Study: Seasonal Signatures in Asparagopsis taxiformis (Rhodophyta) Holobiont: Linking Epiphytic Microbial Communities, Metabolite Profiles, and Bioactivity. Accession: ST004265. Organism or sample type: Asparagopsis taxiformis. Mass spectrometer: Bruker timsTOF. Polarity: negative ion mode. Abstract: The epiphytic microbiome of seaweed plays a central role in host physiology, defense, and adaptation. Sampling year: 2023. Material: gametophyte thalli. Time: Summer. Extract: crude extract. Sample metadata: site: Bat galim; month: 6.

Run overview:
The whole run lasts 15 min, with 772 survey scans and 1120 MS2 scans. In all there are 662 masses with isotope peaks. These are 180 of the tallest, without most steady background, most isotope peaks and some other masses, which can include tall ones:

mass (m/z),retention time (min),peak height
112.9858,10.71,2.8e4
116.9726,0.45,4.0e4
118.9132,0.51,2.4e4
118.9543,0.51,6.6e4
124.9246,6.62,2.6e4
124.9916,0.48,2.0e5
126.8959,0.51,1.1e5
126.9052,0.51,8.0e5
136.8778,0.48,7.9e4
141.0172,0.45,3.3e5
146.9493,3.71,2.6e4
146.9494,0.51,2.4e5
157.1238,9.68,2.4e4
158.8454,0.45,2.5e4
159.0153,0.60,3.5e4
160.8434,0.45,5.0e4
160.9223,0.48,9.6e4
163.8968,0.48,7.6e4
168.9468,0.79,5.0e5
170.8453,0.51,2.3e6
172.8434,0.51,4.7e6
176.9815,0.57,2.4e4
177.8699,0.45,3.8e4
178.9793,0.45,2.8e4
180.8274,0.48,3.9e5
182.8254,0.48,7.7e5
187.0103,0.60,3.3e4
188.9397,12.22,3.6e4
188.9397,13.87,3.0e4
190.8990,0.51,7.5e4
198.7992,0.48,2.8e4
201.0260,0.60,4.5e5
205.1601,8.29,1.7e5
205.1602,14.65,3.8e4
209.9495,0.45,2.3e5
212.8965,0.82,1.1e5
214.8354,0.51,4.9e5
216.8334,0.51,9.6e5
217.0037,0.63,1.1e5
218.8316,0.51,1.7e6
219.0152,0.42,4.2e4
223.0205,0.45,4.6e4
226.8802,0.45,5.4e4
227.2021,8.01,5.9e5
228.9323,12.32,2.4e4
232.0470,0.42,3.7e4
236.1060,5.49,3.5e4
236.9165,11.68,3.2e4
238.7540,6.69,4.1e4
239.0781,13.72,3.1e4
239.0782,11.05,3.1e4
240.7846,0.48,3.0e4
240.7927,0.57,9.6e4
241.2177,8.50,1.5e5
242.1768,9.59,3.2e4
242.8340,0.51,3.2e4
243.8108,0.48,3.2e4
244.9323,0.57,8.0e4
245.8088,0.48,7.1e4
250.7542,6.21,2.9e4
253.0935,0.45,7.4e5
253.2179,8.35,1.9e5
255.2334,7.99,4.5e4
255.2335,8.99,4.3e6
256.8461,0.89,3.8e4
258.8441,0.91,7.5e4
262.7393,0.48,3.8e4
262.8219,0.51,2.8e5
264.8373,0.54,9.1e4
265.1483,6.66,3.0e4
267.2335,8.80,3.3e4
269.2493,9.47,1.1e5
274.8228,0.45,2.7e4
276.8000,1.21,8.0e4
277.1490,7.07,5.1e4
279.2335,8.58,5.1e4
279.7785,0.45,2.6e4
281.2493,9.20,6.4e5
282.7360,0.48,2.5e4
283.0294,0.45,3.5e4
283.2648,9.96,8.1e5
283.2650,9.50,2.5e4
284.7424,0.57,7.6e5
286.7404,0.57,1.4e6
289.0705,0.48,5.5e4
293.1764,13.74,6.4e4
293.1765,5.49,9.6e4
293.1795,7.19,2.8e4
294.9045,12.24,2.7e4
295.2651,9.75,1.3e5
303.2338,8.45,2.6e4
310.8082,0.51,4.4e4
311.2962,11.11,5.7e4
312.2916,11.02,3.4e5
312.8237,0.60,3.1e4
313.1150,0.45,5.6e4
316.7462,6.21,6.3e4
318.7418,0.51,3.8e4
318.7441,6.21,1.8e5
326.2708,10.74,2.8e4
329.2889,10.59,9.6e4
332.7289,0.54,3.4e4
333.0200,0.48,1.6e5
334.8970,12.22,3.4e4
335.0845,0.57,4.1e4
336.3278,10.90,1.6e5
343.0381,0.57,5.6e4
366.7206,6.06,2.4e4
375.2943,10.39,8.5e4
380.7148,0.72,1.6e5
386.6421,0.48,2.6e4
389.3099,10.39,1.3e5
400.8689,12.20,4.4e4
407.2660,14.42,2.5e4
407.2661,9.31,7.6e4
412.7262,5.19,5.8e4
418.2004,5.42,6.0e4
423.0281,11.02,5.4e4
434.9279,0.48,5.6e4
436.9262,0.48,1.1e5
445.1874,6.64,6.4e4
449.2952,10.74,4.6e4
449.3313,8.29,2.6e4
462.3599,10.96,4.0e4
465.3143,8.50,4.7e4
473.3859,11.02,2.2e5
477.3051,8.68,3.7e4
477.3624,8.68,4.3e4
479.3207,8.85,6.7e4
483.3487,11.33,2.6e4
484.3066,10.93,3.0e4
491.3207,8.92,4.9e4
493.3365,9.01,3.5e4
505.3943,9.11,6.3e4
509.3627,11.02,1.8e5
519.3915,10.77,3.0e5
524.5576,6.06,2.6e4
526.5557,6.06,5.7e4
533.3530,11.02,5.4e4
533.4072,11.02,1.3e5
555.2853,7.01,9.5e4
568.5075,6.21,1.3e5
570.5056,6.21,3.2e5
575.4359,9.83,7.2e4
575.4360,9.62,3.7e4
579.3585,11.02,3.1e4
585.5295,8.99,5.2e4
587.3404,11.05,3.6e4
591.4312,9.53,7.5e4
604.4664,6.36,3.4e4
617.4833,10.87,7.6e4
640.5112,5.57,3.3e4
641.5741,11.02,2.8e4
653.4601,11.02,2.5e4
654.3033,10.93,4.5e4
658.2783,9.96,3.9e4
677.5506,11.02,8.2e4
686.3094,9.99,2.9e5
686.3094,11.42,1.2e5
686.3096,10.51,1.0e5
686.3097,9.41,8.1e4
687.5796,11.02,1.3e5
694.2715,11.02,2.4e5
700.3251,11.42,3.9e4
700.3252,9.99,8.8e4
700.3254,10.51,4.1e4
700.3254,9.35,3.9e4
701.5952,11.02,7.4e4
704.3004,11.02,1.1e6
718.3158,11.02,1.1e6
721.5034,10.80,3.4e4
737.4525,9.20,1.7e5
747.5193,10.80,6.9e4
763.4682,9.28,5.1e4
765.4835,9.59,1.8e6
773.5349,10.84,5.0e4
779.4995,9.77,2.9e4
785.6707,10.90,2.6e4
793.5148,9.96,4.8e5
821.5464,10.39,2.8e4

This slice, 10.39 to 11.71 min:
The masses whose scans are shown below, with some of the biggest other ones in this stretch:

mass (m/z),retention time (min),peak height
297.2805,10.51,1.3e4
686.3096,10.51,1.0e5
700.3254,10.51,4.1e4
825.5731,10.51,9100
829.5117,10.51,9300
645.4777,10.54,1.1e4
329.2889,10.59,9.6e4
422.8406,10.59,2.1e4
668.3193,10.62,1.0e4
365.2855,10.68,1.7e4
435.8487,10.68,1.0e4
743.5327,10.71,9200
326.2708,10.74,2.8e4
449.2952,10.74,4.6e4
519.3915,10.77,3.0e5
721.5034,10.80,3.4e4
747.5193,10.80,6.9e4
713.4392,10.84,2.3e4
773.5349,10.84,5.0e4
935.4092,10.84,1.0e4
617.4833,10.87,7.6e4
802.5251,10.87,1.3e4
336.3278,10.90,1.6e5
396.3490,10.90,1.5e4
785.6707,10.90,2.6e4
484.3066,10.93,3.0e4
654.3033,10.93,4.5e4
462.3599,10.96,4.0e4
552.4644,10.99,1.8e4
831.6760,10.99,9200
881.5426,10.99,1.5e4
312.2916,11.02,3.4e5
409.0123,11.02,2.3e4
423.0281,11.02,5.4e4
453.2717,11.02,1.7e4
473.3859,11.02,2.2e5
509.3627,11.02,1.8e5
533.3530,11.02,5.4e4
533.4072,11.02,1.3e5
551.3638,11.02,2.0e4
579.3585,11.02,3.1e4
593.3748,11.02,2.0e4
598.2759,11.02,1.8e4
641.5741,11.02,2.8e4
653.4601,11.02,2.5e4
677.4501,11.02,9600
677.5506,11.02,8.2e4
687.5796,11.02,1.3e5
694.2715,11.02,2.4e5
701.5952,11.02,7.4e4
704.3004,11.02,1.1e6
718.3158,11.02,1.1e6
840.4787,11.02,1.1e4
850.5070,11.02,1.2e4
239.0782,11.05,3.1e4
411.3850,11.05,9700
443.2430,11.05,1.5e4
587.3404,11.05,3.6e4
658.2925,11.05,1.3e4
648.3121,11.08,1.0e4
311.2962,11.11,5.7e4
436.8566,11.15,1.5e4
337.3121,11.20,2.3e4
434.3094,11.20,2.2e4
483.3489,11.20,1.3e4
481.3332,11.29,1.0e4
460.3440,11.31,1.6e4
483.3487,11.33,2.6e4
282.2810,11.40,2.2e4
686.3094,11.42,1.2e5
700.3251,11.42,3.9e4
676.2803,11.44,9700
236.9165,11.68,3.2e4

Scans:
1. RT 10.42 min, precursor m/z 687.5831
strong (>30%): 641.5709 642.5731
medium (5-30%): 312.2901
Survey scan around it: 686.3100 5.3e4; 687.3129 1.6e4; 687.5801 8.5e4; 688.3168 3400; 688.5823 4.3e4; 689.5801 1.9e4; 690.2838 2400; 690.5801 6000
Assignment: Reads as inorganic or metal-containing ion. Estimated probability 0.80.

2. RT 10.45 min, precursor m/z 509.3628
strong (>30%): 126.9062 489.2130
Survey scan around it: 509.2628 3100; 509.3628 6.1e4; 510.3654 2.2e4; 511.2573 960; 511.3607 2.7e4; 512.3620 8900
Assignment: Best ion formula, uncertain: C33H49O4-. This scan alone may not settle the call. Much of the strong signal is not assigned to this ion.

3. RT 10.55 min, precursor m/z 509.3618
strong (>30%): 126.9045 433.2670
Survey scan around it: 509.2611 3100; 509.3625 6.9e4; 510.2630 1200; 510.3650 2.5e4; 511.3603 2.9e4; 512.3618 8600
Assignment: Best ion formula, uncertain: C33H49O4-. This scan alone may not settle the call. Much of the strong signal is not assigned to this ion.

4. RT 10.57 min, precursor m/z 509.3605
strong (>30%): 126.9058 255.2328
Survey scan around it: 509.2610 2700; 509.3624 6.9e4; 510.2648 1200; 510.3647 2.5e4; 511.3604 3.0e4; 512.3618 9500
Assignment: Best ion formula, uncertain: C27H54ClO6-. Another ion of the same compound would help confirm this. Much of the strong signal is not assigned to this ion.

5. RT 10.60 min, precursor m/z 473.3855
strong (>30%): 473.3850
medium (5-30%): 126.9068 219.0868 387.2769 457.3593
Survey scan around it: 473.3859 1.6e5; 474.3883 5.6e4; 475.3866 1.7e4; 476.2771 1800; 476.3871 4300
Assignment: Best ion formula, uncertain: C27H53O6-. This scan alone may not settle the call.

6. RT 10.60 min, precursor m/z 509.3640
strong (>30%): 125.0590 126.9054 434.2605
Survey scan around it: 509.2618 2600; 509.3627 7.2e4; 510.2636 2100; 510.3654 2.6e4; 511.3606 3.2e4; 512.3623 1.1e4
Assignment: Best ion formula, uncertain: C33H49O4-. This scan alone may not settle the call. Much of the strong signal is not assigned to this ion.

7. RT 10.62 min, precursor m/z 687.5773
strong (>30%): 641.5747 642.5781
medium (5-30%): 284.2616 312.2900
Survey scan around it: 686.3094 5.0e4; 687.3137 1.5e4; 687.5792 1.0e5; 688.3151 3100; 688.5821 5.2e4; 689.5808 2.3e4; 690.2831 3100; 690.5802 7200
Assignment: Best ion formula, uncertain: C40H79O8-. This scan alone may not settle the call. Estimated probability 0.77.
Peak assignments: 641.5747 C39H77O6- loss of CH2O2

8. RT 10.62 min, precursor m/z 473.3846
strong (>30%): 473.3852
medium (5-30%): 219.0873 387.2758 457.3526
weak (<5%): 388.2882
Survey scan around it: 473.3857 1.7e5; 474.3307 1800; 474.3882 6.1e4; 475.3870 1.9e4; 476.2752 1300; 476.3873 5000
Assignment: Best ion formula, uncertain: C27H53O6-. This scan alone may not settle the call. Estimated probability 0.82.
Peak assignments: 473.3852 C27H53O6- (precursor) | 457.3526 C26H49O6- loss of CH4 | 387.2758 C21H39O6- loss of C6H14 | 219.0873 C9H15O6-

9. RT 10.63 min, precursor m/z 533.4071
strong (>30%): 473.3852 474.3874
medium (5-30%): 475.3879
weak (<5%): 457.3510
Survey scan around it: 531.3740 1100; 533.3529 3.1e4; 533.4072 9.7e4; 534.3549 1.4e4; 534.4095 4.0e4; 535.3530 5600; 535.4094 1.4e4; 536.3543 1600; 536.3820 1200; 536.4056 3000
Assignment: Best ion formula, uncertain: C29H57O8-. Another ion of the same compound would help confirm this. Estimated probability 0.64.
Peak assignments: 473.3852 C27H53O6- loss of C2H4O2

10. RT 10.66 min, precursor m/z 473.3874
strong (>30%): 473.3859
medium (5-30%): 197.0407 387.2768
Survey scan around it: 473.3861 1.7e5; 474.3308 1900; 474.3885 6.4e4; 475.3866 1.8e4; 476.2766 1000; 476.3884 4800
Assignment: Elutes with scan 9, and the two masses fit one molecule, C27H54O6, as [M+CH3COO]- there and [M-H]- here. The ion is then C27H53O6-.
Peak assignments: 473.3859 C27H53O6- (precursor) | 387.2768 C21H39O6- loss of C6H14

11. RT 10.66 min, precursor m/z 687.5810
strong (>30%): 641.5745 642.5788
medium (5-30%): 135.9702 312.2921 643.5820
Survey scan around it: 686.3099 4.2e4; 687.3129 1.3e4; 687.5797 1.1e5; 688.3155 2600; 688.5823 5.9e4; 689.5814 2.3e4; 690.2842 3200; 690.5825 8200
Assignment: Reads as inorganic or metal-containing ion. Estimated probability 0.80.

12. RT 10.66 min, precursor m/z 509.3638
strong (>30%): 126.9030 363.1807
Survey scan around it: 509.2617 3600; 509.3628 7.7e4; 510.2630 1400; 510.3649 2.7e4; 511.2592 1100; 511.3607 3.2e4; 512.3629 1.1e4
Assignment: Elutes with scan 9, and together they fit one molecule, C27H54O6, as [M+CH3COO]- there and [M+Cl]- here. Going by this scan only: Best ion formula, uncertain: C33H49O4-. This scan alone may not settle the call. Much of the strong signal is not assigned to this ion.

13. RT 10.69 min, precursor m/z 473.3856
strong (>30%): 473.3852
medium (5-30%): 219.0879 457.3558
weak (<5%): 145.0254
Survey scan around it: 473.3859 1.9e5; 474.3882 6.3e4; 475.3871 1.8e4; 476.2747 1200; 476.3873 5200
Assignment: Appears at about the same time as scan 9, and the two masses fit one molecule, C27H54O6, as [M+CH3COO]- there and [M-H]- here. That would make the ion C27H53O6-.

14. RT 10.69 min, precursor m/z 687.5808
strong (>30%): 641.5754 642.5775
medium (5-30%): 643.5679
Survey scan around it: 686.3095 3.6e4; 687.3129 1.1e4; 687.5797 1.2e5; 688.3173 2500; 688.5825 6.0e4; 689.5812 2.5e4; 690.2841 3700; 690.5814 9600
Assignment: Reads as inorganic or metal-containing ion. Estimated probability 0.80.

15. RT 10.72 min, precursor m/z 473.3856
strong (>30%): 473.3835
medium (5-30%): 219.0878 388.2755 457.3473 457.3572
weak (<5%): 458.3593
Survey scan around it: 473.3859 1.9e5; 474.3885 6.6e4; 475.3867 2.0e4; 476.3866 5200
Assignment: Appears at about the same time as scan 9, and the two masses fit one molecule, C27H54O6, as [M+CH3COO]- there and [M-H]- here. That would make the ion C27H53O6-.

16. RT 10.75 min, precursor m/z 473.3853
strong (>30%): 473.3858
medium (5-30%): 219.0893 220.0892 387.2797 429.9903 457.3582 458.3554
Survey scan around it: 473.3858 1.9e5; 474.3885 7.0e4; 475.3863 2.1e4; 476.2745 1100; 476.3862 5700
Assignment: Appears at about the same time as scan 9, and the two masses fit one molecule, C27H54O6, as [M+CH3COO]- there and [M-H]- here. That would make the ion C27H53O6-.

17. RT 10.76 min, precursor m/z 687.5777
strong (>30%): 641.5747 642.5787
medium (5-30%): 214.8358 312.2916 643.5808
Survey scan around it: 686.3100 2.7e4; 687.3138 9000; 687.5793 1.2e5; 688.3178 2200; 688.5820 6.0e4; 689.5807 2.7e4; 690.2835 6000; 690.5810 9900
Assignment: Best ion formula, uncertain: C40H79O8-. Estimated probability 0.53.
Peak assignments: 641.5747 C39H77O6- loss of CH2O2

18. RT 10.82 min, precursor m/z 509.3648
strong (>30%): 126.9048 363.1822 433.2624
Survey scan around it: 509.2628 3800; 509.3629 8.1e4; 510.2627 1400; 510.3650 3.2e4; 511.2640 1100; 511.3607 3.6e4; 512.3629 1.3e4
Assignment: Comes out with scan 9, and the two masses fit one molecule, C27H54O6, as [M+CH3COO]- there and [M+Cl]- here. Without that clue: Best ion formula, uncertain: C33H49O4-. This scan alone may not settle the call. Much of the strong signal is not assigned to this ion.

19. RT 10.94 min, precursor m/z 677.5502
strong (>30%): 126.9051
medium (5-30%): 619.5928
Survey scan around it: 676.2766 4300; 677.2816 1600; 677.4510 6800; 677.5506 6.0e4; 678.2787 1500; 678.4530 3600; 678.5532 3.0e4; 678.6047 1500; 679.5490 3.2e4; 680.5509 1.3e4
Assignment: This mass peaks at the same time as that of scan 7, and together they fit one molecule, C39H78O6, as [M+HCOO]- there and [M+Cl]- here. From this scan alone: Reads as inorganic or metal-containing ion. This scan alone may not settle the call. Estimated probability 0.78.

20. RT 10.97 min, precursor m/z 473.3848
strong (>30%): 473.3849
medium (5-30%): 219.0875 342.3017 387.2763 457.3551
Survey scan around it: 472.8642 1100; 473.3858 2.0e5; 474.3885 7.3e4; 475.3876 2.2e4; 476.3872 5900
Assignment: This mass peaks at the same time as that of scan 9, and together they fit one molecule, C27H54O6, as [M+CH3COO]- there and [M-H]- here. So this ion is probably C27H53O6-.
Peak assignments: 473.3849 C27H53O6- (precursor) | 457.3551 C26H49O6- loss of CH4 | 387.2763 C21H39O6- loss of C6H14 | 219.0875 C9H15O6-

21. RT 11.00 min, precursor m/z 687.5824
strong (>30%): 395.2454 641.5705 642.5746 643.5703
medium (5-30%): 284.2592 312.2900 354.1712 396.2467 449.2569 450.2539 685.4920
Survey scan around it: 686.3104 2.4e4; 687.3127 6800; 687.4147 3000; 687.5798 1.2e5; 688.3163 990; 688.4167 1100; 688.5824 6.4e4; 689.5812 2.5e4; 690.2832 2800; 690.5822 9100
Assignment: Reads as inorganic or metal-containing ion. This scan alone may not settle the call. Estimated probability 0.78.

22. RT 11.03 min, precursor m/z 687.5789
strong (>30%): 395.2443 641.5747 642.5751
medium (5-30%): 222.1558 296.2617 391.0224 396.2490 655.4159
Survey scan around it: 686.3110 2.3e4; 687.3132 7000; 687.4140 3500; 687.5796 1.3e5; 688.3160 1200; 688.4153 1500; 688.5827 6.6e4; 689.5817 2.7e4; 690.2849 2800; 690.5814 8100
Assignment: Best ion formula, uncertain: C40H79O8-. Much of the strong signal is not assigned to this ion.

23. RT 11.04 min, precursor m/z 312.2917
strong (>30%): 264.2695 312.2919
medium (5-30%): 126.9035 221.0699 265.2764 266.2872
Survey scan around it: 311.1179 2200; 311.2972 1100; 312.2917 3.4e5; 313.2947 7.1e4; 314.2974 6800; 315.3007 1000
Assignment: Best ion formula, uncertain: C19H38NO2-. Estimated probability 0.88.
Peak assignments: 312.2919 C19H38NO2- (precursor) | 264.2695 C18H34N- loss of CH4O2

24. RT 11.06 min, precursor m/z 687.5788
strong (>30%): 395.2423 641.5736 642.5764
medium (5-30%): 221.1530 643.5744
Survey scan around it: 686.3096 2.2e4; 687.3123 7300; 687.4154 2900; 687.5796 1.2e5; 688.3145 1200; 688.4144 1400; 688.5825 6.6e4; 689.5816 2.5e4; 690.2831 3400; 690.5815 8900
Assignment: Reads as inorganic or metal-containing ion. This scan alone may not settle the call. Estimated probability 0.78.

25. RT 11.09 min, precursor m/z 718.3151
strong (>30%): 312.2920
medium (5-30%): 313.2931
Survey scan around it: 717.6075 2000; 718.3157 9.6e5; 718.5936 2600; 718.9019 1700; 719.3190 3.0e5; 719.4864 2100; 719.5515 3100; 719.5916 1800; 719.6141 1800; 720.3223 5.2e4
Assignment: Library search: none. Ranked ion formulas (unconfirmed): C40H46F2N3O5S-, score 0.18.

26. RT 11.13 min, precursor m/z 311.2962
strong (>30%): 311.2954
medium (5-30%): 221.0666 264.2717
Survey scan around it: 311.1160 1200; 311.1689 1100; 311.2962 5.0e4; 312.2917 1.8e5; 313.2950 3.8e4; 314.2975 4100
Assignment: The ion is C20H39O2-. This scan alone may not settle the call.

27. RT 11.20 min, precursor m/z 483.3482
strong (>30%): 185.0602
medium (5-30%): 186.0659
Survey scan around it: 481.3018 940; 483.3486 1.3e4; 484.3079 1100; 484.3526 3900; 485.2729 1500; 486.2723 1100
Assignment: Likely formula C31H48O4 ([M-H]-, ion C31H47O4-). Estimated probability 0.74. Class: Prenol lipids. This scan alone may not settle the call.
Peak assignments: 185.0602 C12H9O2-

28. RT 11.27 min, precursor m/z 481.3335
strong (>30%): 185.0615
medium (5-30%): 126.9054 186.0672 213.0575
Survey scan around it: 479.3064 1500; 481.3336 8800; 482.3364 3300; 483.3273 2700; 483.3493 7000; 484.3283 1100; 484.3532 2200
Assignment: Likely formula C31H46O4 ([M-H]-, ion C31H45O4-). Estimated probability 0.79.
Peak assignments: 185.0615 C12H9O2-

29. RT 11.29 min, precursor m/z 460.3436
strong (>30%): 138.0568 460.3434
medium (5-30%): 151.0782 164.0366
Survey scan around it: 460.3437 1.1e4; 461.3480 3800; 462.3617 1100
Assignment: Best ion formula, uncertain: C28H46NO4-. Estimated probability 0.54.
Peak assignments: 460.3434 C28H46NO4- (precursor) | 138.0568 C7H8NO2-
Chance of each structure for C28H47NO4 [M-H]-: CC(=CCOC(=O)CCC1=C(C)C(O)=NC1=O)CCCC(C)CCCC(C)CCCC(C)C (45%) | not listed (55%)

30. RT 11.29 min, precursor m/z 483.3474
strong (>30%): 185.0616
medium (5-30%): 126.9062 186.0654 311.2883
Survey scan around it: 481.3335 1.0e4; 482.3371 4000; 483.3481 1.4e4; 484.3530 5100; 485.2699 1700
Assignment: The ion is C31H47O4-. This scan alone may not settle the call. Estimated probability 0.96.
Peak assignments: 185.0616 C12H9O2-

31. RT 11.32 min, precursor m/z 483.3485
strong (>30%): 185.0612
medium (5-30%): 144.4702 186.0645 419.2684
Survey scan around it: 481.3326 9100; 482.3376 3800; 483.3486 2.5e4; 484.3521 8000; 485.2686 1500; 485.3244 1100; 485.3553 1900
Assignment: The ion is C31H47O4-. This scan alone may not settle the call. Estimated probability 0.96.
Peak assignments: 185.0612 C12H9O2-

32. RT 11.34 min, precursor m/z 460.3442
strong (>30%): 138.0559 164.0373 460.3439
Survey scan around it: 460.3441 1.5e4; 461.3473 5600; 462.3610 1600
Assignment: Best ion formula, uncertain: C28H46NO4-. Estimated probability 0.54.
Peak assignments: 460.3439 C28H46NO4- (precursor) | 138.0559 C7H8NO2-
Chance of each structure for C28H47NO4 [M-H]-: CC(=CCOC(=O)CCC1=C(C)C(O)=NC1=O)CCCC(C)CCCC(C)CCCC(C)C (45%) | not listed (55%)

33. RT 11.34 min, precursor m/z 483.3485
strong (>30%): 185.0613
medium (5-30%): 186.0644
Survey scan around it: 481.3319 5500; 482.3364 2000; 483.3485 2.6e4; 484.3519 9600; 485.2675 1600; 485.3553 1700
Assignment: The ion is C31H47O4-. This scan alone may not settle the call. Estimated probability 0.96.
Peak assignments: 185.0613 C12H9O2-

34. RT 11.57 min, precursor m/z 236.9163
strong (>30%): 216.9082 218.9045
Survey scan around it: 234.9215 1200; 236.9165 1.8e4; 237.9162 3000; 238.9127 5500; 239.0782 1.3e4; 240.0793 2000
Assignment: Reads as inorganic or metal-containing ion. This scan alone may not settle the call. Estimated probability 0.78.

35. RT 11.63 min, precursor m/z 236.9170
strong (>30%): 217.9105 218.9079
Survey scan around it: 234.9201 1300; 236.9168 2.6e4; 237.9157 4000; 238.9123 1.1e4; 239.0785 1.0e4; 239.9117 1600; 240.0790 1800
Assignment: Reads as inorganic or metal-containing ion. This scan alone may not settle the call. Estimated probability 0.77.

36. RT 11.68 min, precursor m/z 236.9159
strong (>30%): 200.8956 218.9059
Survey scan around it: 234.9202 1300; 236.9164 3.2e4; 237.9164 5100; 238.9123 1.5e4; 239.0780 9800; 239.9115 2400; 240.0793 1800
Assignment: Reads as inorganic or metal-containing ion. This scan alone may not settle the call. Estimated probability 0.78.

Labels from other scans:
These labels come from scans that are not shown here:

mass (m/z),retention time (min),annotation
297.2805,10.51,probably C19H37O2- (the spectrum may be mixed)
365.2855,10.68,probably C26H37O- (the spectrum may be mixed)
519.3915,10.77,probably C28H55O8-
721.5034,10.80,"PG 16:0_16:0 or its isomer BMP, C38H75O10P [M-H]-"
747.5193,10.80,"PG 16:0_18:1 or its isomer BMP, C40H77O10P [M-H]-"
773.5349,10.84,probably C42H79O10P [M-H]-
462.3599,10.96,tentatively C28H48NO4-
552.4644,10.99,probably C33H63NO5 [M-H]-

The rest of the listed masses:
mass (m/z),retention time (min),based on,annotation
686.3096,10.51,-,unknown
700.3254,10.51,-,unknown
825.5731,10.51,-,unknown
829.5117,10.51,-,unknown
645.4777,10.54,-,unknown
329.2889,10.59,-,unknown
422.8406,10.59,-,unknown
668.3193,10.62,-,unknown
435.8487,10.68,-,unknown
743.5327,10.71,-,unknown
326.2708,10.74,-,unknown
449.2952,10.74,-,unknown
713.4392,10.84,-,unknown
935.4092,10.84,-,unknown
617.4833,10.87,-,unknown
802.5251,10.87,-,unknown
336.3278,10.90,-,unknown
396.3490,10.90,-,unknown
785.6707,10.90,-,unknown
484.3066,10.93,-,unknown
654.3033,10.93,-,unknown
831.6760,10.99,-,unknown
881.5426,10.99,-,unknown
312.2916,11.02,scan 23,tentatively C19H38NO2-
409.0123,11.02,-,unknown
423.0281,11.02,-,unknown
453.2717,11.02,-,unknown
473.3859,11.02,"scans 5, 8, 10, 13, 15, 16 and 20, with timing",probably [M-H]- of the molecule that gives 533.4072 (tentatively C27H54O6)
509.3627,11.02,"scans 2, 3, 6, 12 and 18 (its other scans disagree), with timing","tentatively C33H49O4- (the spectrum may be mixed), though it may just be [M+Cl]- of the molecule that gives 533.4072 (tentatively C27H54O6)"
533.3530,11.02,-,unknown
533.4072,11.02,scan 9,"tentatively C29H57O8-, which with 473.3859 fits [M+CH3COO]- of C27H54O6"
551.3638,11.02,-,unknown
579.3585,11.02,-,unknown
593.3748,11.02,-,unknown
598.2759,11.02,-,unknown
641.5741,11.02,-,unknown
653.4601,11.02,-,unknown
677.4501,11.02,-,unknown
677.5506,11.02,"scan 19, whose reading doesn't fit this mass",unknown
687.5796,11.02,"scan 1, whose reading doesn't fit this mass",unknown
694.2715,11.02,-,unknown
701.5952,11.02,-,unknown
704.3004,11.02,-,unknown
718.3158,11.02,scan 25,unknown
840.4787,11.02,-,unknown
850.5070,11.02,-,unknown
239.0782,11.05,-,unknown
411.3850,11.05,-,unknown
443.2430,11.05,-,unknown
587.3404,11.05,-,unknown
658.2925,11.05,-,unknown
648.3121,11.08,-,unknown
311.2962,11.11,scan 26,probably C20H39O2-
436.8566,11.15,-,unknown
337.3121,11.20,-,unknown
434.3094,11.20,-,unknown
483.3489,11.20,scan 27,probably C31H48O4 [M-H]-
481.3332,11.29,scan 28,probably C31H46O4 [M-H]-
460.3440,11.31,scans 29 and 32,tentatively C28H46NO4-
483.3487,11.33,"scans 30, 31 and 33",probably C31H47O4-
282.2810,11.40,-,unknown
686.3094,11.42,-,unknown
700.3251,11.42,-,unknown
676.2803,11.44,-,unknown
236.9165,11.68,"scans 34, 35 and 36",probably an inorganic or metal-containing ion

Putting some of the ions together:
- At 11.02 min, 2 masses probably come from one molecule, C27H54O6: 533.4072 [M+CH3COO]- and 473.3859 [M-H]-.